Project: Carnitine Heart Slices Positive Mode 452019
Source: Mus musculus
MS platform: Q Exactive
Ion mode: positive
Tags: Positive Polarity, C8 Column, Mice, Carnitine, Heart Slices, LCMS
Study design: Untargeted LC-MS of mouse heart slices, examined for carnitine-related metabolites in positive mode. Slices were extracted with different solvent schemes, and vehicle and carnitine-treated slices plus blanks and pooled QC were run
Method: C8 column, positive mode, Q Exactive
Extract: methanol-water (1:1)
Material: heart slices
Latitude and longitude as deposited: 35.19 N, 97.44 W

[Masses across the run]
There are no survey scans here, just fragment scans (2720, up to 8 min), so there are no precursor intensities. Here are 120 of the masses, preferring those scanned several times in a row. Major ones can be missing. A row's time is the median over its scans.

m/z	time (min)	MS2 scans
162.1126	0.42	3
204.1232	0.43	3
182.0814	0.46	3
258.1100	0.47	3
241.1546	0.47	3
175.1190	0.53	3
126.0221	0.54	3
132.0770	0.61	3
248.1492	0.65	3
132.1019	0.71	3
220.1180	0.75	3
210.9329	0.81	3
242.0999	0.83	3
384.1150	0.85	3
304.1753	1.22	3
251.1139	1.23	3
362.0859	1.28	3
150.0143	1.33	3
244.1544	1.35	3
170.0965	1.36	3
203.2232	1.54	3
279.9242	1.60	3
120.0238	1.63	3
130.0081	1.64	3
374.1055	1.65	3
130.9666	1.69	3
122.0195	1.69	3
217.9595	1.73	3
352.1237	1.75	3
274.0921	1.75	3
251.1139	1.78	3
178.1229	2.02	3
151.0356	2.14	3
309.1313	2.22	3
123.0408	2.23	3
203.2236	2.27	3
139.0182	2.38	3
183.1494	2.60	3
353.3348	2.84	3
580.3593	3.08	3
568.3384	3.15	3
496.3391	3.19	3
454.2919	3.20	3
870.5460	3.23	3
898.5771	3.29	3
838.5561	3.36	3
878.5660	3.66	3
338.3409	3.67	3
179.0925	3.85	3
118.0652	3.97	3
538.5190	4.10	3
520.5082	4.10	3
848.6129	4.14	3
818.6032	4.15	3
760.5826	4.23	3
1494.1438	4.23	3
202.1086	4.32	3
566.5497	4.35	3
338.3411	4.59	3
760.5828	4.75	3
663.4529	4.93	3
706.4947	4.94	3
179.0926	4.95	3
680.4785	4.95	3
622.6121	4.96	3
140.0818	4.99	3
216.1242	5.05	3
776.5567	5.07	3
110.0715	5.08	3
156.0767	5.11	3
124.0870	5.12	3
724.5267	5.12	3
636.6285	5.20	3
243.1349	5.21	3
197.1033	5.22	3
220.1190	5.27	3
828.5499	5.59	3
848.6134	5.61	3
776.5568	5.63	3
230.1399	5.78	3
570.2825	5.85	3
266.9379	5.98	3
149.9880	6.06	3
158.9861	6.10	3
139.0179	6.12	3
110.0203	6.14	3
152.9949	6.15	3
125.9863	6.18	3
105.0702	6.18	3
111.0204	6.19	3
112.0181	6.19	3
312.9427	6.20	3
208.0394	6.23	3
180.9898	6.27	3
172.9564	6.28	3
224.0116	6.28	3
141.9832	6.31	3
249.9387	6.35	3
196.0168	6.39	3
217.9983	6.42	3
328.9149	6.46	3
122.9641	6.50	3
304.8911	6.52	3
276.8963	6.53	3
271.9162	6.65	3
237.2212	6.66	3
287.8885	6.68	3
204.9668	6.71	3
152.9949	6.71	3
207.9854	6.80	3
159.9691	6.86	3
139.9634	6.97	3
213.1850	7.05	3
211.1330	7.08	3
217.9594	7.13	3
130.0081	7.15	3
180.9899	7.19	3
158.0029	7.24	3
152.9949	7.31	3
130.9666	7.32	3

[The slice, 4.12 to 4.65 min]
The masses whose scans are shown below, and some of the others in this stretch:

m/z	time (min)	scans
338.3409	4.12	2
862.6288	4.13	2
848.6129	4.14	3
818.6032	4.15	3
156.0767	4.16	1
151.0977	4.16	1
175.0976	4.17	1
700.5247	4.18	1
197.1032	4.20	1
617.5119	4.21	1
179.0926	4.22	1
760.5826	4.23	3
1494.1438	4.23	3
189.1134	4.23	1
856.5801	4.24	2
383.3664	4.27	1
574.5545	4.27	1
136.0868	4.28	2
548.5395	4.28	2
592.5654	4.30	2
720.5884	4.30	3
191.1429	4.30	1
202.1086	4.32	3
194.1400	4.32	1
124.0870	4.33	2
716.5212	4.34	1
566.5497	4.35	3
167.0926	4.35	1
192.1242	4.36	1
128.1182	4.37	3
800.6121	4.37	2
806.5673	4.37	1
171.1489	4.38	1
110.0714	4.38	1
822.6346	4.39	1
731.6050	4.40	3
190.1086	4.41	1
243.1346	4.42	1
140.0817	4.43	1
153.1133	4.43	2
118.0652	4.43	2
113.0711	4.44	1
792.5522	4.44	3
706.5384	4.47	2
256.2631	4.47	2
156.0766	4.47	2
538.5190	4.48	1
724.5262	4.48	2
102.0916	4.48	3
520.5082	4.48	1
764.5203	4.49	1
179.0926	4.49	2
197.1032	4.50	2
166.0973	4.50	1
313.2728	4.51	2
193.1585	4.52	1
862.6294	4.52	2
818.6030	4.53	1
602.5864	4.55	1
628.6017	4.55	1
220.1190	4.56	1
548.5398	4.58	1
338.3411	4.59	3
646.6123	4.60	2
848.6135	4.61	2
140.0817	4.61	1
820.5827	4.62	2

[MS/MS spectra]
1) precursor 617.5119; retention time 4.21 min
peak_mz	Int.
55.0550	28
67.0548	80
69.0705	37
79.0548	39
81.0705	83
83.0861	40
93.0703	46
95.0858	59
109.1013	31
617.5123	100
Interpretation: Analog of DG 36:2; mass difference -4.0313, -H4. Formula C39H68O5, [M+H]+. Probably four fewer hydrogens (two more double bonds or rings); the site is not known. Treat the relationship as a lead only.
Peaks:
- m/z 55.0550 C4H7+
- m/z 67.0548 C5H7+
- m/z 69.0705 C5H9+
- m/z 79.0548 C6H7+
- m/z 81.0705 C6H9+
- m/z 83.0861 C6H11+
- m/z 93.0703 C7H9+
- m/z 95.0858 C7H11+
- m/z 109.1013 C8H13+
- m/z 617.5123 precursor

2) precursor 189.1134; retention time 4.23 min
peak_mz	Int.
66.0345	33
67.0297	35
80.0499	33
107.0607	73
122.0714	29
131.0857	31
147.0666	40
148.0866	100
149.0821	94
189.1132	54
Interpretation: Ion formula C10H13N4+; adduct and structure open. A better scan would help confirm this.
Peaks:
- m/z 66.0345 C4H4N+ (C6H9N3 lost)
- m/z 67.0297 C3H3N2+ (C7H10N2 lost)
- m/z 80.0499 C5H6N+ (C5H7N3 lost)
- m/z 107.0607 C6H7N2+ (C4H6N2 lost)
- m/z 122.0714 C6H8N3+ (C4H5N lost)
- m/z 147.0666 C7H7N4+ (C3H6 lost)
- m/z 148.0866 C8H10N3+ (C2H3N lost)
- m/z 149.0821 C7H9N4+ (C3H4 lost)
- m/z 189.1132 precursor

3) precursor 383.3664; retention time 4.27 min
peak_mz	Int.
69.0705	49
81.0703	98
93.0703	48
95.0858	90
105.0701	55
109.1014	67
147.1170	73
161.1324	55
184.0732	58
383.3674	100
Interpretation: Low-mass fragments fit 161.1324 C12H17+, 147.1170 C11H15+, 109.1014 C8H13+, 105.0701 C8H9+, 95.0858 C7H11+, 93.0703 C7H9+, 81.0703 C6H9+, 69.0705 C5H9+. No confident formula. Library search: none.

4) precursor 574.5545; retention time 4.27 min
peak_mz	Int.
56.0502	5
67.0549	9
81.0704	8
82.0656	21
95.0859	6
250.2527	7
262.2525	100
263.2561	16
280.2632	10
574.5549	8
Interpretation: Likely the lipid Cer 38:2;O2 (C38H73NO3, [M+H-H2O]+).
Peaks:
- m/z 56.0502 C3H6N+
- m/z 67.0549 C5H7+
- m/z 81.0704 C6H9+
- m/z 82.0656 C5H8N+
- m/z 95.0859 C7H11+
- m/z 250.2527 C17H32N+
- m/z 262.2525 C18H32N+
- m/z 280.2632 C18H34NO+
- m/z 574.5549 precursor

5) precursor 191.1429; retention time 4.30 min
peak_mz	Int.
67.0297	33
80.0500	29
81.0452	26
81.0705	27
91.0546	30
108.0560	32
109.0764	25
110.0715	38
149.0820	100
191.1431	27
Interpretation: Tentative composition C13H19O+. A better scan would help confirm this.

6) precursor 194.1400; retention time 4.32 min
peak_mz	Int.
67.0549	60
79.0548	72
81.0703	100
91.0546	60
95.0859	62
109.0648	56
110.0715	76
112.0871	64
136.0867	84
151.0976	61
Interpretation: Tentative composition C9H16N5+. A better scan would help confirm this.
Peaks:
- m/z 67.0549 C5H7+ (C4H9N5 lost)
- m/z 79.0548 C6H7+ (C3H9N5 lost)
- m/z 81.0703 C6H9+ (C3H7N5 lost)
- m/z 110.0715 C5H8N3+ (C4H8N2 lost)
- m/z 112.0871 C5H10N3+ (C4H6N2 lost)
- m/z 136.0867 C7H10N3+ (C2H6N2 lost)
- m/z 151.0976 C7H11N4+ (C2H5N lost)

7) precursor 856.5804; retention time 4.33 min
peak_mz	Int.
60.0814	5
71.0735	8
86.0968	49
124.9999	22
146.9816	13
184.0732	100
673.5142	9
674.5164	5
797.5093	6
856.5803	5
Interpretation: Lipid PC 42:9 (C50H82NO8P, [M+H]+); chains and positions are not fixed.
Peaks:
- m/z 60.0814 C3H10N+
- m/z 86.0968 C5H12N+
- m/z 124.9999 C2H6O4P+
- m/z 184.0732 C5H15NO4P+
- m/z 856.5803 precursor

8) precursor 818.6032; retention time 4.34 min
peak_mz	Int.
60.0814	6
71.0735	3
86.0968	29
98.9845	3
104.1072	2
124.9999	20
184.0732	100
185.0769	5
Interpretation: ether phosphatidylcholine; PC O-40:7; C48H84NO7P; [M+H]+.
Peaks:
- m/z 60.0814 C3H10N+
- m/z 86.0968 C5H12N+
- m/z 124.9999 C2H6O4P+
- m/z 184.0732 C5H15NO4P+

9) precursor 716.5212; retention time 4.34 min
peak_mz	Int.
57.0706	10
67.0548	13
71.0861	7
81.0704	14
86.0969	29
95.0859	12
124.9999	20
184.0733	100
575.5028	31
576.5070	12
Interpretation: Ion formula C39H75NO8P+; adduct and structure open. Class: Glycerophospholipids.
Peaks:
- m/z 57.0706 C4H9+
- m/z 67.0548 C5H7+
- m/z 71.0861 C5H11+
- m/z 81.0704 C6H9+
- m/z 86.0969 C5H12N+
- m/z 95.0859 C7H11+
- m/z 124.9999 C2H6O4P+
- m/z 184.0733 C5H15NO4P+
- m/z 575.5028 C37H67O4+ (C2H8NO4P lost)

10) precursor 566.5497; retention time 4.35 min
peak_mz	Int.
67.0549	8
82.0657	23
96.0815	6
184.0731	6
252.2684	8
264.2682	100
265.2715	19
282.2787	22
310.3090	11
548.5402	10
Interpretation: ceramide; Cer 18:1;O2/18:0; C36H71NO3; [M+H]+. Double-bond positions are not determined.
Peaks:
- m/z 67.0549 C5H7+
- m/z 82.0657 C5H8N+
- m/z 96.0815 C6H10N+
- m/z 252.2684 C17H34N+
- m/z 264.2682 C18H34N+
- m/z 548.5402 C36H70NO2+ (H2O lost)

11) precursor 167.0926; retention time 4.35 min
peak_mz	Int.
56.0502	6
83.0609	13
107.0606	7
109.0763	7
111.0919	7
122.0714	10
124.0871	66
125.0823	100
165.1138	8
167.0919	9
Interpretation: Likely formula C7H10N4O ([M+H]+, ion C7H11N4O+).
Peaks:
- m/z 56.0502 C3H6N+ (C4H5N3O lost)
- m/z 83.0609 C4H7N2+ (C3H4N2O lost)
- m/z 107.0606 C6H7N2+ (CH4N2O lost)
- m/z 109.0763 C6H9N2+ (CH2N2O lost)
- m/z 111.0919 C6H11N2+ (CN2O lost)
- m/z 122.0714 C6H8N3+ (CH3NO lost)
- m/z 124.0871 C6H10N3+ (HNCO lost)
- m/z 125.0823 C5H9N4+ (C2H2O lost)
- m/z 167.0919 precursor

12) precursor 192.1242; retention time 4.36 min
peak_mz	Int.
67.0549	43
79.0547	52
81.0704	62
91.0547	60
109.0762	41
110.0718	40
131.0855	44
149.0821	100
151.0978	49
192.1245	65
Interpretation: Tentative composition C9H14N5+.
Peaks:
- m/z 67.0549 C5H7+ (C4H7N5 lost)
- m/z 79.0547 C6H7+ (C3H7N5 lost)
- m/z 81.0704 C6H9+ (C3H5N5 lost)
- m/z 109.0762 C6H9N2+ (C3H5N3 lost)
- m/z 110.0718 C5H8N3+ (C4H6N2 lost)
- m/z 149.0821 C7H9N4+ (C2H5N lost)
- m/z 151.0978 C7H11N4+ (C2H3N lost)
- m/z 192.1245 precursor

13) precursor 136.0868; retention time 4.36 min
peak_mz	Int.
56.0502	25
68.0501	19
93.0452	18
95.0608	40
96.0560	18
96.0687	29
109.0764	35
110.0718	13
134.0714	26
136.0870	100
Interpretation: Ion formula C7H10N3+; adduct and structure open.
Peaks:
- m/z 56.0502 C3H6N+ (C4H4N2 lost)
- m/z 68.0501 C4H6N+ (C3H4N2 lost)
- m/z 93.0452 C5H5N2+ (C2H5N lost)
- m/z 95.0608 C5H7N2+ (C2H3N lost)
- m/z 96.0560 C4H6N3+ (C3H4 lost)
- m/z 109.0764 C6H9N2+ (HCN lost)
- m/z 110.0718 C5H8N3+ (C2H2 lost)
- m/z 136.0870 precursor

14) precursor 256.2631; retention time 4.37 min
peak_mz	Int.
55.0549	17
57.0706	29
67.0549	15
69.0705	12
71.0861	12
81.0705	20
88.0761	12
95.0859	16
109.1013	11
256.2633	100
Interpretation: Ion formula C16H34NO+; adduct and structure open.
Peaks:
- m/z 55.0549 C4H7+
- m/z 57.0706 C4H9+ (C12H25NO lost)
- m/z 67.0549 C5H7+
- m/z 69.0705 C5H9+ (C11H25NO lost)
- m/z 71.0861 C5H11+ (C11H23NO lost)
- m/z 81.0705 C6H9+
- m/z 95.0859 C7H11+
- m/z 109.1013 C8H13+
- m/z 256.2633 precursor

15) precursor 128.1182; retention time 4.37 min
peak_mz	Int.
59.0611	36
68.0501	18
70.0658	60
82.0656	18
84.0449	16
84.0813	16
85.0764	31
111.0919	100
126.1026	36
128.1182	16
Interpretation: Ion formula C6H14N3+; adduct and structure open.
Peaks:
- m/z 59.0611 C2H7N2+ (C4H7N lost)
- m/z 68.0501 C4H6N+ (C2H8N2 lost)
- m/z 70.0658 C4H8N+ (C2H6N2 lost)
- m/z 82.0656 C5H8N+ (CH6N2 lost)
- m/z 84.0813 C5H10N+ (CH4N2 lost)
- m/z 85.0764 C4H9N2+ (C2H5N lost)
- m/z 111.0919 C6H11N2+ (NH3 lost)
- m/z 128.1182 precursor

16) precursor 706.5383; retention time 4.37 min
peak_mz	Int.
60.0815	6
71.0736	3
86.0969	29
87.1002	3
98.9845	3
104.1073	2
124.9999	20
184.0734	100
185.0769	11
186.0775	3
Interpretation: Lipid: PC 30:0 (C38H76NO8P, [M+H]+).
Peaks:
- m/z 60.0815 C3H10N+
- m/z 86.0969 C5H12N+
- m/z 124.9999 C2H6O4P+
- m/z 184.0734 C5H15NO4P+

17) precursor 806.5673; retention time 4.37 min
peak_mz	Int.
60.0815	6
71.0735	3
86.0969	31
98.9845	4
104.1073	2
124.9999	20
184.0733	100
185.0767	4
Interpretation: [M+H]+ of PC 38:6, C46H80NO8P (rule-based lipid annotation).
Peaks:
- m/z 60.0815 C3H10N+
- m/z 86.0969 C5H12N+
- m/z 124.9999 C2H6O4P+
- m/z 184.0733 C5H15NO4P+

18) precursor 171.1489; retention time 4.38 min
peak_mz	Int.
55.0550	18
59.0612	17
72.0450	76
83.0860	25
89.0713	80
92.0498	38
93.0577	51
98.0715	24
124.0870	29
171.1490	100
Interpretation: Likely formula C9H18N2O ([M+H]+, ion C9H19N2O+).
Peaks:
- m/z 55.0550 C4H7+ (C5H12N2O lost)
- m/z 59.0612 C2H7N2+ (C7H12O lost)
- m/z 72.0450 C3H6NO+ (C6H13N lost)
- m/z 83.0860 C6H11+ (C3H8N2O lost)
- m/z 89.0713 C3H9N2O+ (C6H10 lost)
- m/z 92.0498 C6H6N+
- m/z 93.0577 C6H7N+•
- m/z 171.1490 precursor
Ranked candidates for C9H18N2O [M+H]+:
- 3-Cyclohexyl-1,1-dimethylurea, CN(C)C(=O)NC1CCCCC1 (34%)
- none of these (66%)

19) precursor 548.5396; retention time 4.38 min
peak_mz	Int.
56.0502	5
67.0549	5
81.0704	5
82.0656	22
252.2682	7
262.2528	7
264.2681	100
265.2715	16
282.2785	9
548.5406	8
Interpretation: Elutes with scan 10, and the two masses fit one molecule, C36H71NO3, as [M+H]+ there and [M+H-H2O]+ here. ceramide; Cer 18:1;O2/18:0; C36H71NO3; [M+H-H2O]+.
Peaks:
- m/z 56.0502 C3H6N+
- m/z 67.0549 C5H7+
- m/z 81.0704 C6H9+
- m/z 82.0656 C5H8N+
- m/z 262.2528 C18H32N+
- m/z 548.5406 precursor

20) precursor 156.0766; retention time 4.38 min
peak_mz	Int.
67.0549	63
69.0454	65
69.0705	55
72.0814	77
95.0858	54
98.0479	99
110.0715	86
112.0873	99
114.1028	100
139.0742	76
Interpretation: Likely formula C6H9N3O2 ([M+H]+, ion C6H10N3O2+).
Peaks:
- m/z 67.0549 C5H7+ (CH3N3O2 lost)
- m/z 69.0454 C3H5N2+ (C3H5NO2 lost)
- m/z 69.0705 C5H9+ (CHN3O2 lost)
- m/z 72.0814 C4H10N+ (C2N2O2 lost)
- m/z 110.0715 C5H8N3+ (CH2O2 lost)
- m/z 112.0873 C5H10N3+ (CO2 lost)
- m/z 139.0742 C6H9N3O+•
Ranked candidates for C6H9N3O2 [M+H]+:
- histidine, NC(Cc1c[nH]cn1)C(=O)O (22%)
- none of these (78%)

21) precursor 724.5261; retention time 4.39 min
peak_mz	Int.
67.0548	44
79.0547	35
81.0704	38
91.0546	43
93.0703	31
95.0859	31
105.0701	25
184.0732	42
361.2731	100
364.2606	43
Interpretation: Ion formula C41H75NO7P+; adduct and structure open. Class: Glycerophospholipids.
Peaks:
- m/z 67.0548 C5H7+
- m/z 79.0547 C6H7+
- m/z 81.0704 C6H9+
- m/z 91.0546 C7H7+
- m/z 93.0703 C7H9+
- m/z 95.0859 C7H11+
- m/z 105.0701 C8H9+
- m/z 184.0732 C5H15NO4P+
- m/z 364.2606 C22H36O4+•

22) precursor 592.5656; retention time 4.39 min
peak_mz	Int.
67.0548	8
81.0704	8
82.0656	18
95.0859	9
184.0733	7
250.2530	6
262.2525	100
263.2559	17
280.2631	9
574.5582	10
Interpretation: Comes out with scan 4, and the two masses fit one molecule, C38H73NO3, as [M+H-H2O]+ there and [M+H]+ here. Tentatively the lipid Cer 38:2;O2 (C38H73NO3, [M+H]+).
Peaks:
- m/z 67.0548 C5H7+
- m/z 81.0704 C6H9+
- m/z 82.0656 C5H8N+
- m/z 95.0859 C7H11+
- m/z 250.2530 C17H32N+
- m/z 262.2525 C18H32N+
- m/z 574.5582 C38H72NO2+ (H2O lost)

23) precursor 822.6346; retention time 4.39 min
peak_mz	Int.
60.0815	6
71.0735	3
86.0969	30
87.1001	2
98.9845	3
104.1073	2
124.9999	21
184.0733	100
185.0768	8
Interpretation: Level 3: PC O-40:5 | C48H88NO7P | [M+H]+.
Peaks:
- m/z 60.0815 C3H10N+
- m/z 86.0969 C5H12N+
- m/z 124.9999 C2H6O4P+
- m/z 184.0733 C5H15NO4P+

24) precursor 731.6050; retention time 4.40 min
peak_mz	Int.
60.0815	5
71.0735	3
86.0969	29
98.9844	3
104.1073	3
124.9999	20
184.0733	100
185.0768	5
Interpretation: sphingomyelin; SM 36:1;O2; C41H83N2O6P; [M+H]+.
Peaks:
- m/z 60.0815 C3H10N+
- m/z 86.0969 C5H12N+
- m/z 124.9999 C2H6O4P+
- m/z 184.0733 C5H15NO4P+

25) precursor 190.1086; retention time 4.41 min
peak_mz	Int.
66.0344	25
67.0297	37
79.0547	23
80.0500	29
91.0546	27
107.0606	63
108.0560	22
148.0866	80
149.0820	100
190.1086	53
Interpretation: Ion formula C9H12N5+; adduct and structure open.
Peaks:
- m/z 66.0344 C4H4N+ (C5H8N4 lost)
- m/z 67.0297 C3H3N2+ (C6H9N3 lost)
- m/z 79.0547 C6H7+ (C3H5N5 lost)
- m/z 80.0500 C5H6N+ (C4H6N4 lost)
- m/z 107.0606 C6H7N2+ (C3H5N3 lost)
- m/z 108.0560 C5H6N3+ (C4H6N2 lost)
- m/z 148.0866 C8H10N3+ (CH2N2 lost)
- m/z 149.0820 C7H9N4+ (C2H3N lost)
- m/z 190.1086 precursor

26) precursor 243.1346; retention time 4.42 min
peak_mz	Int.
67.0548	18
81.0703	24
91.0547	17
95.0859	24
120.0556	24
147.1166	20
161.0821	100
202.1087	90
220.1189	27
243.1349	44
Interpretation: Ion formula C12H15N6+; adduct and structure open. This ion alone may not settle the call.
Peaks:
- m/z 67.0548 C5H7+ (C7H8N6 lost)
- m/z 81.0703 C6H9+ (C6H6N6 lost)
- m/z 91.0547 C7H7+ (C5H8N6 lost)
- m/z 95.0859 C7H11+ (C5H4N6 lost)
- m/z 120.0556 C6H6N3+ (C6H9N3 lost)
- m/z 161.0821 C8H9N4+ (C4H6N2 lost)
- m/z 202.1087 C10H12N5+ (C2H3N lost)
- m/z 243.1349 precursor

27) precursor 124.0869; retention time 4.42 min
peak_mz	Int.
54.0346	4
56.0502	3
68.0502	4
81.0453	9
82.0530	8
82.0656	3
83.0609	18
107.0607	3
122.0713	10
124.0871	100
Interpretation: Ion formula C6H10N3+; adduct and structure open.
Peaks:
- m/z 54.0346 C3H4N+ (C3H6N2 lost)
- m/z 56.0502 C3H6N+ (C3H4N2 lost)
- m/z 68.0502 C4H6N+ (C2H4N2 lost)
- m/z 81.0453 C4H5N2+ (C2H5N lost)
- m/z 82.0656 C5H8N+ (CH2N2 lost)
- m/z 83.0609 C4H7N2+ (C2H3N lost)
- m/z 107.0607 C6H7N2+ (NH3 lost)
- m/z 124.0871 precursor

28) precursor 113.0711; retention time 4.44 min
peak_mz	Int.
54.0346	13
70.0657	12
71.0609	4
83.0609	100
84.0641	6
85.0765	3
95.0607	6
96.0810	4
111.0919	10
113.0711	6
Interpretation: Likely formula C5H8N2O ([M+H]+, ion C5H9N2O+).
Peaks:
- m/z 54.0346 C3H4N+ (C2H5NO lost)
- m/z 70.0657 C4H8N+ (HNCO lost)
- m/z 71.0609 C3H7N2+ (C2H2O lost)
- m/z 83.0609 C4H7N2+ (CH2O lost)
- m/z 95.0607 C5H7N2+ (H2O lost)
- m/z 113.0711 precursor

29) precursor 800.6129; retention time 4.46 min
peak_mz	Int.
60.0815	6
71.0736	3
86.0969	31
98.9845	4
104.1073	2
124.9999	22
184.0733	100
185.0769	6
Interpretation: Ion formula C45H87NO8P+; adduct and structure open. Class: Glycerophospholipids.
Peaks:
- m/z 60.0815 C3H10N+
- m/z 86.0969 C5H12N+
- m/z 124.9999 C2H6O4P+
- m/z 184.0733 C5H15NO4P+

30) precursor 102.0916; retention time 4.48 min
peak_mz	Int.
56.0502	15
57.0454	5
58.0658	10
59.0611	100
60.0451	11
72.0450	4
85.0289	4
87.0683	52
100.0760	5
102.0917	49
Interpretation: Tentative composition C5H12NO+.

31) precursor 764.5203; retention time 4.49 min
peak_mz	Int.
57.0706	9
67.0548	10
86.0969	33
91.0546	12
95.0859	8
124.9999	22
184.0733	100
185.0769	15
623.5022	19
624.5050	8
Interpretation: Tentative composition C43H75NO8P+. Class: Glycerophospholipids.
Peaks:
- m/z 57.0706 C4H9+
- m/z 67.0548 C5H7+
- m/z 86.0969 C5H12N+
- m/z 91.0546 C7H7+
- m/z 95.0859 C7H11+
- m/z 124.9999 C2H6O4P+
- m/z 184.0733 C5H15NO4P+

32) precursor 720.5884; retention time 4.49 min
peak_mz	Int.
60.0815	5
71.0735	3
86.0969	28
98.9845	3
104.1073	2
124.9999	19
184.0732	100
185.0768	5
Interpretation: Lipid: PC O-32:0 (C40H82NO7P, [M+H]+).
Peaks:
- m/z 60.0815 C3H10N+
- m/z 86.0969 C5H12N+
- m/z 124.9999 C2H6O4P+
- m/z 184.0732 C5H15NO4P+

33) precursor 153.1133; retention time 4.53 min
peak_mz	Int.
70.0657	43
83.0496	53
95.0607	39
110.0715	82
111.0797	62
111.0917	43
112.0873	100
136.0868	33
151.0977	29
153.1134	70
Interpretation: Ion formula C7H13N4+; adduct and structure open.
Peaks:
- m/z 70.0657 C4H8N+ (C3H5N3 lost)
- m/z 95.0607 C5H7N2+ (C2H6N2 lost)
- m/z 110.0715 C5H8N3+ (C2H5N lost)
- m/z 111.0917 C6H11N2+ (CH2N2 lost)
- m/z 112.0873 C5H10N3+ (C2H3N lost)
- m/z 136.0868 C7H10N3+ (NH3 lost)
- m/z 153.1134 precursor

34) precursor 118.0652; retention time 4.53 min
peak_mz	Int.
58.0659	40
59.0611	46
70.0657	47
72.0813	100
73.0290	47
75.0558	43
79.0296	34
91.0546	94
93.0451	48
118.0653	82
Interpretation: Ion formula C8H8N+; adduct and structure open. A better scan would help confirm this.

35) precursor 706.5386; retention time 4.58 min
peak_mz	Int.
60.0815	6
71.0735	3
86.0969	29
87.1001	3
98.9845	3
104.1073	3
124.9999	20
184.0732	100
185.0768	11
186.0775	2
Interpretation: [M+H]+ of PC 30:0, C38H76NO8P (rule-based lipid annotation).
Peaks:
- m/z 60.0815 C3H10N+
- m/z 86.0969 C5H12N+
- m/z 124.9999 C2H6O4P+
- m/z 184.0732 C5H15NO4P+

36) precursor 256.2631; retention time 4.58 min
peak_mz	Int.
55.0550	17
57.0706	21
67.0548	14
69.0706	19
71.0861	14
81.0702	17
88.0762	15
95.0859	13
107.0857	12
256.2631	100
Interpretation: Ion formula C16H34NO+; adduct and structure open.
Peaks:
- m/z 55.0550 C4H7+
- m/z 57.0706 C4H9+ (C12H25NO lost)
- m/z 67.0548 C5H7+
- m/z 69.0706 C5H9+ (C11H25NO lost)
- m/z 71.0861 C5H11+ (C11H23NO lost)
- m/z 81.0702 C6H9+
- m/z 95.0859 C7H11+
- m/z 107.0857 C8H11+
- m/z 256.2631 precursor

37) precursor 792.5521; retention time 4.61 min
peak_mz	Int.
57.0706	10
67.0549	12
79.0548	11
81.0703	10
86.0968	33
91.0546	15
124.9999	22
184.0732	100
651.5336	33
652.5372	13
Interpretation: Tentative composition C45H79NO8P+. Class: Glycerophospholipids.
Peaks:
- m/z 57.0706 C4H9+
- m/z 67.0549 C5H7+
- m/z 79.0548 C6H7+
- m/z 81.0703 C6H9+
- m/z 86.0968 C5H12N+
- m/z 91.0546 C7H7+
- m/z 124.9999 C2H6O4P+
- m/z 184.0732 C5H15NO4P+

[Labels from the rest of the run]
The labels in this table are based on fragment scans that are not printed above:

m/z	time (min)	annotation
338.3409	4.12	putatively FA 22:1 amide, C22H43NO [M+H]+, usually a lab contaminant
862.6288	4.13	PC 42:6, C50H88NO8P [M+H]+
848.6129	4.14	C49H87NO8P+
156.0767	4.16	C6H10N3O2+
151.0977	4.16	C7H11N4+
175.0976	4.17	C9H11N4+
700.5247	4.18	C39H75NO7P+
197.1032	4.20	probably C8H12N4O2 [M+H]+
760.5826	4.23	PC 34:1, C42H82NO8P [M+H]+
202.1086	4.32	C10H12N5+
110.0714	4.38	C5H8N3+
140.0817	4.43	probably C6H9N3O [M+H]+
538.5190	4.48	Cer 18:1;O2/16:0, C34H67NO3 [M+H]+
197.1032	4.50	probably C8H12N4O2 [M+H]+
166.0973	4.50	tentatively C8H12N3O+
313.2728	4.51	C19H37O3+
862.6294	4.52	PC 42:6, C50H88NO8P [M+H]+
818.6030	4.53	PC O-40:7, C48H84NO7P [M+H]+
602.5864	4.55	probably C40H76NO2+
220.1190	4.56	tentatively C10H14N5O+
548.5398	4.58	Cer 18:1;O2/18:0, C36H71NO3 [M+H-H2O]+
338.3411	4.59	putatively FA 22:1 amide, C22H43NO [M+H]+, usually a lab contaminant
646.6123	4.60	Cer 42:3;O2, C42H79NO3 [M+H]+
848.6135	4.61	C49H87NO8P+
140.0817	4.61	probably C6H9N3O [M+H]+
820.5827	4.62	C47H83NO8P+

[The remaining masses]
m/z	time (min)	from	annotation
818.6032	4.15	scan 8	PC O-40:7, C48H84NO7P [M+H]+
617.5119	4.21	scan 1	probably C39H68O5 [M+H]+
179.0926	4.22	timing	probably [M+H-H2O]+ of the molecule that gives 197.1032 (C8H12N4O2)
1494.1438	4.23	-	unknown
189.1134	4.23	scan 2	probably C10H13N4+
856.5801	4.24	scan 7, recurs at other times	PC 42:9, C50H82NO8P [M+H]+ (perhaps background, or a peak's tail)
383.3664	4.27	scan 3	unknown
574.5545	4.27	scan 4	likely Cer 38:2;O2, C38H73NO3 [M+H-H2O]+
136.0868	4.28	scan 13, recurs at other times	C7H10N3+ (perhaps background, or a peak's tail)
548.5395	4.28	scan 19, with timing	probably [M+H-H2O]+ of the molecule that gives 566.5497 (Cer 18:1;O2/18:0)
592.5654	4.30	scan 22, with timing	probably [M+H]+ of the molecule that gives 574.5545 (likely Cer 38:2;O2)
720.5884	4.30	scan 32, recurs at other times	PC O-32:0, C40H82NO7P [M+H]+ (perhaps background, or a peak's tail)
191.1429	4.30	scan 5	tentatively C13H19O+
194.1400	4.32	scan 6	tentatively C9H16N5+
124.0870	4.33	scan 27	C6H10N3+
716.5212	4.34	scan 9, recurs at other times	C39H75NO8P+ (perhaps background, or a peak's tail)
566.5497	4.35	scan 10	Cer 18:1;O2/18:0, C36H71NO3 [M+H]+
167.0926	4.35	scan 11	probably C7H10N4O [M+H]+
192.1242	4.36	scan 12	tentatively C9H14N5+
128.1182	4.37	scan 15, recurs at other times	C6H14N3+ (perhaps background, or a peak's tail)
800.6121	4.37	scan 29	C45H87NO8P+
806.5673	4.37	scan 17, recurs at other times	PC 38:6, C46H80NO8P [M+H]+ (perhaps background, or a peak's tail)
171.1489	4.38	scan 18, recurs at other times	probably C9H18N2O [M+H]+ (perhaps background, or a peak's tail)
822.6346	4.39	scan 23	PC O-40:5, C48H88NO7P [M+H]+
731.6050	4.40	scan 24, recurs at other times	SM 36:1;O2, C41H83N2O6P [M+H]+ (perhaps background, or a peak's tail)
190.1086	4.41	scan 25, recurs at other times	C9H12N5+ (perhaps background, or a peak's tail)
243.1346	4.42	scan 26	probably C12H15N6+
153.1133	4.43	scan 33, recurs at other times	C7H13N4+ (perhaps background, or a peak's tail)
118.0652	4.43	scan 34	probably C8H8N+
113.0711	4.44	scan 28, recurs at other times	probably C5H8N2O [M+H]+ (perhaps background, or a peak's tail)
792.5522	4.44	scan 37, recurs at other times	tentatively C45H79NO8P+ (perhaps background, or a peak's tail)
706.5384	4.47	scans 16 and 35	PC 30:0, C38H76NO8P [M+H]+
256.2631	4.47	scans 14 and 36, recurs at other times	C16H34NO+ (perhaps background, or a peak's tail)
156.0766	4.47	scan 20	probably C6H9N3O2 [M+H]+
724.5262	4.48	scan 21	C41H75NO7P+
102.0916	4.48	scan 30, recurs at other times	tentatively C5H12NO+ (perhaps background, or a peak's tail)
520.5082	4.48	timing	probably [M+H-H2O]+ of the molecule that gives 538.5190 (Cer 18:1;O2/16:0)
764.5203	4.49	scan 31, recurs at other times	tentatively C43H75NO8P+ (perhaps background, or a peak's tail)
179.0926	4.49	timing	probably [M+H-H2O]+ of the molecule that gives 197.1032 (C8H12N4O2)
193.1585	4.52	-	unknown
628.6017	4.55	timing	probably [M+H-H2O]+ of the molecule that gives 646.6123 (Cer 42:3;O2)

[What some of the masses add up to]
- At 4.20 min, 2 masses probably come from one molecule, C8H12N4O2: 197.1032 [M+H]+ and 179.0926 [M+H-H2O]+.
- At 4.27 min, 2 masses probably come from one molecule, likely Cer 38:2;O2 (C38H73NO3): 574.5545 [M+H-H2O]+ and 592.5654 [M+H]+.
- At 4.35 min, 2 masses probably come from one molecule, Cer 18:1;O2/18:0 (C36H71NO3): 566.5497 [M+H]+ and 548.5395 [M+H-H2O]+.
- At 4.48 min, 2 masses probably come from one molecule, Cer 18:1;O2/16:0 (C34H67NO3): 538.5190 [M+H]+ and 520.5082 [M+H-H2O]+.
- At 4.50 min, 2 masses probably come from one molecule, C8H12N4O2: 197.1032 [M+H]+ and 179.0926 [M+H-H2O]+.
- At 4.60 min, 2 masses probably come from one molecule, Cer 42:3;O2 (C42H79NO3): 646.6123 [M+H]+ and 628.6017 [M+H-H2O]+.